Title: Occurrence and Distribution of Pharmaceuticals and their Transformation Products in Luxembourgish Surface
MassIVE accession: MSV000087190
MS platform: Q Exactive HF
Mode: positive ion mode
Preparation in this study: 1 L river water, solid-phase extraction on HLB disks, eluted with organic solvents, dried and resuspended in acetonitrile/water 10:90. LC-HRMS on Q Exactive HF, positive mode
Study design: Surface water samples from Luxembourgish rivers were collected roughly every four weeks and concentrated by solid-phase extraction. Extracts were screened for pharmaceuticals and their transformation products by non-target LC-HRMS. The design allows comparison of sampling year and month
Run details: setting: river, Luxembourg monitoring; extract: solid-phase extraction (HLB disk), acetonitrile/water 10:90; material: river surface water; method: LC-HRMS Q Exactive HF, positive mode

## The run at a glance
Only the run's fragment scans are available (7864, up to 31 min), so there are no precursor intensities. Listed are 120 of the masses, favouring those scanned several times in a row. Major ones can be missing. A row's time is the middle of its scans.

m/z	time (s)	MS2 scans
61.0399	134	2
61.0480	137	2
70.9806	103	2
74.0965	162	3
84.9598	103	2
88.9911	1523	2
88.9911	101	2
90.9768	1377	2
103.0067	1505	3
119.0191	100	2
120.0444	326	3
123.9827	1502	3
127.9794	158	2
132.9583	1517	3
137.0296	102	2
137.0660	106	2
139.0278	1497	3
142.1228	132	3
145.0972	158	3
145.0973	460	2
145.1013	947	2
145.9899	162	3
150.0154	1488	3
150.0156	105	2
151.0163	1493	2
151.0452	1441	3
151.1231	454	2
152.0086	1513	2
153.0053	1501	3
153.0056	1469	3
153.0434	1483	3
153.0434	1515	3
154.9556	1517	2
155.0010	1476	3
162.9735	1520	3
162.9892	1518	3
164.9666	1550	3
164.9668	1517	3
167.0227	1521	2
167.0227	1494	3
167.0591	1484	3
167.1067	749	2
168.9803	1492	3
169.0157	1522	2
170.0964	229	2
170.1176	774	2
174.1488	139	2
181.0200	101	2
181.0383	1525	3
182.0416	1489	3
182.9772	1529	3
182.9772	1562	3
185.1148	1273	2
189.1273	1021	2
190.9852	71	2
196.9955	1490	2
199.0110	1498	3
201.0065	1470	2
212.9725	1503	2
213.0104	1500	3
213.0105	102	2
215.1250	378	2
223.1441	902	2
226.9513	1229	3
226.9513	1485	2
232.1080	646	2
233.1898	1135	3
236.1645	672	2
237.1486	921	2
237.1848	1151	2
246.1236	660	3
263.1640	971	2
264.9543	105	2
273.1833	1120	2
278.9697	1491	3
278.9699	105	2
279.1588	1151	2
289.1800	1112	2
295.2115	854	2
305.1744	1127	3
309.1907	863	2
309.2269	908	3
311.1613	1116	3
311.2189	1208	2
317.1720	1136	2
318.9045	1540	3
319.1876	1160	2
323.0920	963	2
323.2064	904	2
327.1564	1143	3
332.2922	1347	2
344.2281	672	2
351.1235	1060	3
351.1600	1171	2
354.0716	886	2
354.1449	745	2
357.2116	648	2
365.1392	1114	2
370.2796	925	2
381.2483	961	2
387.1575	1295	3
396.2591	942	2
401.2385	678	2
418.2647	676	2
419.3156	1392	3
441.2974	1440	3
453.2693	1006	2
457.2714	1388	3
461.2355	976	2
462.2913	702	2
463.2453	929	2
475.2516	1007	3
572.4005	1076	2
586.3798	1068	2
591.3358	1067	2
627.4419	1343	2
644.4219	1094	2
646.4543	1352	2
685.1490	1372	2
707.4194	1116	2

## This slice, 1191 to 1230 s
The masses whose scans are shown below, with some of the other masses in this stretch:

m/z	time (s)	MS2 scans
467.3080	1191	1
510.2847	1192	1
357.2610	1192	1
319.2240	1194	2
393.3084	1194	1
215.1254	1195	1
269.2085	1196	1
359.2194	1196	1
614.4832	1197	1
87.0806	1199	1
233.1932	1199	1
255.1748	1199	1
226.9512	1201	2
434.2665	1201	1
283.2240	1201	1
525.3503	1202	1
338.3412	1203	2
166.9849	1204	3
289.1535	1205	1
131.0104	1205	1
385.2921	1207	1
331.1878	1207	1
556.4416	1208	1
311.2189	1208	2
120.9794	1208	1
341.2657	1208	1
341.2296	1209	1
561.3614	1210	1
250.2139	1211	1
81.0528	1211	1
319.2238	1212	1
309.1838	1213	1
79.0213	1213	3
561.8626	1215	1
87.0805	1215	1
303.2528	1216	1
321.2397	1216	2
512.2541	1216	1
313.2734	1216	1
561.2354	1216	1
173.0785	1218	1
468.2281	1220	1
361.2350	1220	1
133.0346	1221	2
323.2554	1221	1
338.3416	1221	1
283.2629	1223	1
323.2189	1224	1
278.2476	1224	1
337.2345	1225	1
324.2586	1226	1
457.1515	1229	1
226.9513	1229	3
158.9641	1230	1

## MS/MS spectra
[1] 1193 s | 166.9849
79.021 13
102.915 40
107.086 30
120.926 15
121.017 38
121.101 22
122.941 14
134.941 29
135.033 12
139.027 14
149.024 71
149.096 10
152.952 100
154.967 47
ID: Likely inorganic or metal-containing ion. This scan alone may not settle the call.

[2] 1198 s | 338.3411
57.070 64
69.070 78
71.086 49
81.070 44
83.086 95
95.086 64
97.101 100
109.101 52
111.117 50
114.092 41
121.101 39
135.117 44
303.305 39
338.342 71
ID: Likely formula C22H43NO ([M+H]+, ion C22H44NO+). Likely class: Fatty Acyls.
Peaks: 57.070 C4H9+; 69.070 C5H9+; 71.086 C5H11+; 81.070 C6H9+; 83.086 C6H11+; 95.086 C7H11+; 97.101 C7H13+; 109.101 C8H13+; 111.117 C8H15+; 114.092 C6H12NO+; 121.101 C9H13+; 135.117 C10H15+; 303.305 C22H39+ loss of H2O + NH3; 338.342 C22H44NO+ precursor

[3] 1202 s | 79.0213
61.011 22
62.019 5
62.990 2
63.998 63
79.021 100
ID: [M+H]+ of C2H6OS: Dimethyl sulfoxide, C[S+](C)[O-].
Candidates for C2H6OS [M+H]+, with the chance of each: Dimethyl sulfoxide, C[S+](C)[O-] 0.90; none of these 0.10
Peaks: 61.011 C2H5S+ loss of H2O; 79.021 C2H7OS+ precursor

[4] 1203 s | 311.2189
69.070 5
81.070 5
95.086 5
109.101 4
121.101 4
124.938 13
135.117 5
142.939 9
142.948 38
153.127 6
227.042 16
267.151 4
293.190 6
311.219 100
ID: Small ions: 109.101 C8H13+, 95.086 C7H11+, 81.070 C6H9+, 69.070 C5H9+. Formula: undetermined. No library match.

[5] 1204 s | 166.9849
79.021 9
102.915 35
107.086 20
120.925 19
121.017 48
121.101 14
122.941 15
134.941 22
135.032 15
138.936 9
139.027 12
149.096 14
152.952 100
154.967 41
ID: Likely inorganic or metal-containing ion. This scan alone may not settle the call.

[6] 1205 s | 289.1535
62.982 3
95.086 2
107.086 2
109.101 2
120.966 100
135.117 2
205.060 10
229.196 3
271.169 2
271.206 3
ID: Best ion formula, uncertain: C12H27NaO4P+. Much of the strong signal is not assigned to this ion.

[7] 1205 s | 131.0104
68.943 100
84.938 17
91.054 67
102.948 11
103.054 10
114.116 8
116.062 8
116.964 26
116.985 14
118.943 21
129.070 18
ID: Likely inorganic or metal-containing ion. This scan alone may not settle the call.

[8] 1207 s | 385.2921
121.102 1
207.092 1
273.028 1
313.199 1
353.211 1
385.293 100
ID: The ion is C20H42NaO5+. Another ion of the same compound would help confirm this.

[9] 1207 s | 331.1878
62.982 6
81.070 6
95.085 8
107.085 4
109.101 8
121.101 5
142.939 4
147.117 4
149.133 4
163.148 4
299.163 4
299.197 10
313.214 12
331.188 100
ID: Best ion formula, uncertain: C18H28NaO4+.
Peaks: 81.070 C6H9+; 95.085 C7H11+; 107.085 C8H11+; 109.101 C8H13+; 121.101 C9H13+; 147.117 C11H15+ loss of C7H13NaO4; 149.133 C11H17+ loss of C7H11NaO4; 163.148 C12H19+ loss of C6H9NaO4; 299.163 C17H24NaO3+ loss of CH4O; 331.188 C18H28NaO4+ precursor

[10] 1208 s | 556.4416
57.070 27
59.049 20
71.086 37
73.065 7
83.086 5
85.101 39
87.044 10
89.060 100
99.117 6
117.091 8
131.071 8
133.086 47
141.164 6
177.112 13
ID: [M+NH4]+ of C28H58O9; probably Octaethylene glycol monododecyl ether, CCCCCCCCCCCCOCCOCCOCCOCCOCCOCCOCCOCCO or a near isomer. Likely class: Organooxygen compounds.
Peaks: 57.070 C4H9+; 59.049 C3H7O+; 71.086 C5H11+; 73.065 C4H9O+; 83.086 C6H11+; 85.101 C6H13+; 87.044 C4H7O2+; 89.060 C4H9O2+; 99.117 C7H15+; 117.091 C6H13O2+; 131.071 C6H11O3+; 133.086 C6H13O3+; 141.164 C10H21+; 177.112 C8H17O4+

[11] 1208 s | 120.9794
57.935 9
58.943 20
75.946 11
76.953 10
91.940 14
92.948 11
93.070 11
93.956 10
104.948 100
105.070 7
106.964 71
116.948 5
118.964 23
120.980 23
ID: Likely inorganic or metal-containing ion.

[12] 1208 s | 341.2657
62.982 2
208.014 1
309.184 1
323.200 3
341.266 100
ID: The ion is C18H38NaO4+. Another ion of the same compound would help confirm this.

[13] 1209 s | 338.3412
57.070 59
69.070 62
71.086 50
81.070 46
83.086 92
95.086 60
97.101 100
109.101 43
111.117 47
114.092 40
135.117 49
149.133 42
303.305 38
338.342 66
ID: Likely formula C22H43NO ([M+H]+, ion C22H44NO+). Likely class: Fatty Acyls.
Peaks: 57.070 C4H9+; 69.070 C5H9+; 71.086 C5H11+; 81.070 C6H9+; 83.086 C6H11+; 95.086 C7H11+; 97.101 C7H13+; 109.101 C8H13+; 111.117 C8H15+; 114.092 C6H12NO+; 135.117 C10H15+; 149.133 C11H17+; 303.305 C22H39+ loss of H2O + NH3; 338.342 C22H44NO+ precursor

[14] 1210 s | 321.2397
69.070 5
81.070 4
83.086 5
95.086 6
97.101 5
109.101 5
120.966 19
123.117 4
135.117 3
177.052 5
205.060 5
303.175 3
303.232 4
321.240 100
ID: Best ion formula, uncertain: C18H34NaO3+.
Peaks: 69.070 C5H9+; 81.070 C6H9+; 83.086 C6H11+; 95.086 C7H11+; 97.101 C7H13+; 109.101 C8H13+; 123.117 C9H15+ loss of C9H19NaO3; 135.117 C10H15+; 321.240 C18H34NaO3+ precursor

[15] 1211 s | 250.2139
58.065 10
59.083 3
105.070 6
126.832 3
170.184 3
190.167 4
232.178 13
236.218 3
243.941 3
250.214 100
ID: Small ions: 58.065 C3H8N+. Formula: undetermined. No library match.

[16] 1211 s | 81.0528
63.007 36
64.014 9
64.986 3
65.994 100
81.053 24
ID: Best ion formula, uncertain: C5H6N+. The selected precursor is its M+1 isotope peak.

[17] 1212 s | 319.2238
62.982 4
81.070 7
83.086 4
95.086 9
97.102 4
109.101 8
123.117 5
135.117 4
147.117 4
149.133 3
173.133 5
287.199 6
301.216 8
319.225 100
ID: Best ion formula, uncertain: C18H32NaO3+. This scan alone may not settle the call.
Peaks: 81.070 C6H9+; 83.086 C6H11+; 95.086 C7H11+; 97.102 C7H13+; 109.101 C8H13+; 123.117 C9H15+ loss of C9H17NaO3; 135.117 C10H15+ loss of C8H17NaO3; 147.117 C11H15+; 149.133 C11H17+ loss of C7H15NaO3; 173.133 C13H17+; 287.199 C17H28NaO2+ loss of CH4O; 319.225 C18H32NaO3+ precursor

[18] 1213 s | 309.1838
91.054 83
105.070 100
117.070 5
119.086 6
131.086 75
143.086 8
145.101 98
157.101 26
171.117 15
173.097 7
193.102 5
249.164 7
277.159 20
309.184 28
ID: The ion is C21H25O2+.
Peaks: 91.054 C7H7+; 105.070 C8H9+; 117.070 C9H9+ loss of C12H16O2; 119.086 C9H11+ loss of C12H14O2; 131.086 C10H11+ loss of C11H14O2; 143.086 C11H11+ loss of C10H14O2; 145.101 C11H13+ loss of C10H12O2; 157.101 C12H13+ loss of C9H12O2; 171.117 C13H15+ loss of C8H10O2; 173.097 C12H13O+ loss of C9H12O; 193.102 C15H13+ loss of C6H12O2; 249.164 C19H21+ loss of C2H4O2; 277.159 C20H21O+ loss of CH4O; 309.184 C21H25O2+ precursor

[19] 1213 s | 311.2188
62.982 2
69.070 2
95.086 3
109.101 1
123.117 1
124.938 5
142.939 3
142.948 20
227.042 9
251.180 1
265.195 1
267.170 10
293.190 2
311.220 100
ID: Small ions: 109.101 C8H13+, 95.086 C7H11+, 69.070 C5H9+. Formula: undetermined. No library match.

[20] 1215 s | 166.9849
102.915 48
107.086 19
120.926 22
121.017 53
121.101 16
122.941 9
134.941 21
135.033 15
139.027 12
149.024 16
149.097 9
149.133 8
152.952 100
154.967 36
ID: Likely inorganic or metal-containing ion. This scan alone may not settle the call.

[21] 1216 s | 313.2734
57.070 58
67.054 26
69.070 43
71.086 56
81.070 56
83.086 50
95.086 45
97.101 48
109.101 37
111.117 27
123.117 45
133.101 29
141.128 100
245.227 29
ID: The ion is C19H37O3+. Likely class: Fatty Acyls.
Peaks: 57.070 C4H9+; 67.054 C5H7+; 69.070 C5H9+; 71.086 C5H11+; 81.070 C6H9+; 83.086 C6H11+; 95.086 C7H11+; 97.101 C7H13+; 109.101 C8H13+; 111.117 C8H15+; 123.117 C9H15+ loss of C10H22O3; 133.101 C10H13+; 141.128 C9H17O+ loss of C10H20O2; 245.227 C18H29+

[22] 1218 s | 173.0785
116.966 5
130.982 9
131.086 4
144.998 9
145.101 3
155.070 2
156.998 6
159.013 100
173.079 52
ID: Best ion formula, uncertain: C6H14NaO4+. Another ion of the same compound would help confirm this. Much of the strong signal is not assigned to this ion.

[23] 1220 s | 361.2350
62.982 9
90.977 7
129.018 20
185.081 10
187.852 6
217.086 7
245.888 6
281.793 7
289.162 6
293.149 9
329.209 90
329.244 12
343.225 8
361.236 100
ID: Best ion formula, uncertain: C20H34NaO4+.
Peaks: 129.018 C5H5O4+; 185.081 C9H13O4+ loss of C11H21Na; 329.209 C19H30NaO3+ loss of CH4O; 343.225 C20H32NaO3+ loss of H2O; 361.236 C20H34NaO4+ precursor

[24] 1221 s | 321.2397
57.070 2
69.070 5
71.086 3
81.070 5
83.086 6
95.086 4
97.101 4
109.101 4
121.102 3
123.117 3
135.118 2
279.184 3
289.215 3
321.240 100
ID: Best ion formula, uncertain: C18H34NaO3+.
Peaks: 57.070 C4H9+; 69.070 C5H9+; 71.086 C5H11+; 81.070 C6H9+; 83.086 C6H11+; 95.086 C7H11+; 97.101 C7H13+; 109.101 C8H13+; 121.102 C9H13+; 123.117 C9H15+ loss of C9H19NaO3; 135.118 C10H15+; 289.215 C17H30NaO2+ loss of CH4O; 321.240 C18H34NaO3+ precursor

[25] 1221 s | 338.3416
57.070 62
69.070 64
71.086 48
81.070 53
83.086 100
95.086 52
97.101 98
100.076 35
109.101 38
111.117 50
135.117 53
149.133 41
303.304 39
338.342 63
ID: Likely formula C22H43NO ([M+H]+, ion C22H44NO+). Likely class: Fatty Acyls.
Peaks: 57.070 C4H9+; 69.070 C5H9+; 71.086 C5H11+; 81.070 C6H9+; 83.086 C6H11+; 95.086 C7H11+; 97.101 C7H13+; 100.076 C5H10NO+; 109.101 C8H13+; 111.117 C8H15+; 135.117 C10H15+; 149.133 C11H17+; 303.304 C22H39+ loss of H2O + NH3; 338.342 C22H44NO+ precursor

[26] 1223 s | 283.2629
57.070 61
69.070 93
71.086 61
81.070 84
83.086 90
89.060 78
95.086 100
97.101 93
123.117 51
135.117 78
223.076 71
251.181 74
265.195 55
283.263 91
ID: Lipid FA 18:1 (C18H34O2, [M+H]+); chains and positions are not fixed.
Peaks: 57.070 C4H9+; 69.070 C5H9+; 71.086 C5H11+; 81.070 C6H9+; 83.086 C6H11+; 95.086 C7H11+ loss of C11H24O2; 97.101 C7H13+ loss of C11H22O2; 123.117 C9H15+ loss of C9H20O2; 135.117 C10H15+; 283.263 C18H35O2+ precursor

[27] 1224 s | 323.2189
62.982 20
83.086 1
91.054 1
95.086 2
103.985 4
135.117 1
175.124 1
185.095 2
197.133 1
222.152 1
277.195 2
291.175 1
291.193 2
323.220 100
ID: Small ions: 95.086 C7H11+, 91.054 C7H7+, 83.086 C6H11+. Formula: undetermined. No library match.

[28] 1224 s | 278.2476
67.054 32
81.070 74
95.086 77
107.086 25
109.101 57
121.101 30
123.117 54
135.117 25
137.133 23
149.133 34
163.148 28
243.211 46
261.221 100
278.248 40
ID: The ion is C18H32NO+.
Peaks: 67.054 C5H7+; 81.070 C6H9+ loss of C12H23NO; 95.086 C7H11+ loss of C11H21NO; 107.086 C8H11+ loss of C10H21NO; 109.101 C8H13+ loss of C10H19NO; 121.101 C9H13+ loss of C9H19NO; 123.117 C9H15+ loss of C9H17NO; 135.117 C10H15+ loss of C8H17NO; 137.133 C10H17+ loss of C8H15NO; 149.133 C11H17+ loss of C7H15NO; 163.148 C12H19+ loss of C6H13NO; 243.211 C18H27+ loss of H2O + NH3; 261.221 C18H29O+ loss of NH3; 278.248 C18H32NO+ precursor

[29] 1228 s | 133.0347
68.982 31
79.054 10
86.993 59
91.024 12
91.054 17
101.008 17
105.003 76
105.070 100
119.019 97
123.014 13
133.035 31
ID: Probably not a sample metabolite as such: magnesium adduct ion, MgC3H9O4+.

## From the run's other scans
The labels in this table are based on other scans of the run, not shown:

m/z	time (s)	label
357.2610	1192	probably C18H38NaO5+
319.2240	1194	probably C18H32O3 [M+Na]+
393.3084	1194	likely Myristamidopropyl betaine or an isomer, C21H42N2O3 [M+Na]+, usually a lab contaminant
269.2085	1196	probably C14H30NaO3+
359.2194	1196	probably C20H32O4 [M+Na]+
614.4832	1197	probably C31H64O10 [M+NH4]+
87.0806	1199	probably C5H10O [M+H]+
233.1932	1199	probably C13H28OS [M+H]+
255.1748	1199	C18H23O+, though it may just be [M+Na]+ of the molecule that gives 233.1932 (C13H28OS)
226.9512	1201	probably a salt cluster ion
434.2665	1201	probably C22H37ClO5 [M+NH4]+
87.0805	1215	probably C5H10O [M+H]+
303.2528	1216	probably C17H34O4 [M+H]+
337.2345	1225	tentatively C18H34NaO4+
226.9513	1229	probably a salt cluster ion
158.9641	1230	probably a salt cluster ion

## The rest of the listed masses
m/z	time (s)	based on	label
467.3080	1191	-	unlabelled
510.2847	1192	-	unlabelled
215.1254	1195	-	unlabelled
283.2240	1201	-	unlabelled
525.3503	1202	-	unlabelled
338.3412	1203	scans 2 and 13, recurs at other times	probably C22H43NO [M+H]+ (perhaps background, or a peak's tail)
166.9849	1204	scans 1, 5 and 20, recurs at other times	probably an inorganic or metal-containing ion (perhaps background, or a peak's tail)
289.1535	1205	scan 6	tentatively C12H27NaO4P+ (the spectrum may be mixed)
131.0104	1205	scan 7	probably an inorganic or metal-containing ion
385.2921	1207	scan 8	probably C20H42NaO5+
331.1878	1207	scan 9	tentatively C18H28NaO4+
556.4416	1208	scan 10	likely Octaethylene glycol monododecyl ether or an isomer, C28H58O9 [M+NH4]+, usually a lab contaminant
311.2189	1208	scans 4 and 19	unlabelled
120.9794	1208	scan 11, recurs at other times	probably an inorganic or metal-containing ion (perhaps background, or a peak's tail)
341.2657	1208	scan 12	probably C18H38NaO4+
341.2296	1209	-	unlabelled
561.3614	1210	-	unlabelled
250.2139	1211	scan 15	unlabelled
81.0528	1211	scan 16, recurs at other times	perhaps an isotope peak of C5H6N+ (perhaps background, or a peak's tail)
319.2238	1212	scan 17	tentatively C18H32NaO3+
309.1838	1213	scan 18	C21H25O2+
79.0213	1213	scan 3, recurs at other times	Dimethyl sulfoxide, C2H6OS [M+H]+, usually a lab contaminant (perhaps background, or a peak's tail)
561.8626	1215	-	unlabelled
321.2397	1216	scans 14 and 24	tentatively C18H34NaO3+
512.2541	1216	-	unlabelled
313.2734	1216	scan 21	C19H37O3+
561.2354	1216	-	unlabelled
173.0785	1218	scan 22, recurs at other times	tentatively C6H14NaO4+ (the spectrum may be mixed) (perhaps background, or a peak's tail)
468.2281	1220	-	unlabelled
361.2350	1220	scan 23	tentatively C20H34NaO4+
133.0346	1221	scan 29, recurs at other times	probably a magnesium adduct ion (perhaps background, or a peak's tail)
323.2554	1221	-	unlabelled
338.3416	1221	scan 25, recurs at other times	probably C22H43NO [M+H]+ (perhaps background, or a peak's tail)
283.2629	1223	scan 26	FA 18:1, C18H34O2 [M+H]+
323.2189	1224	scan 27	unlabelled
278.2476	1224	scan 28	C18H32NO+
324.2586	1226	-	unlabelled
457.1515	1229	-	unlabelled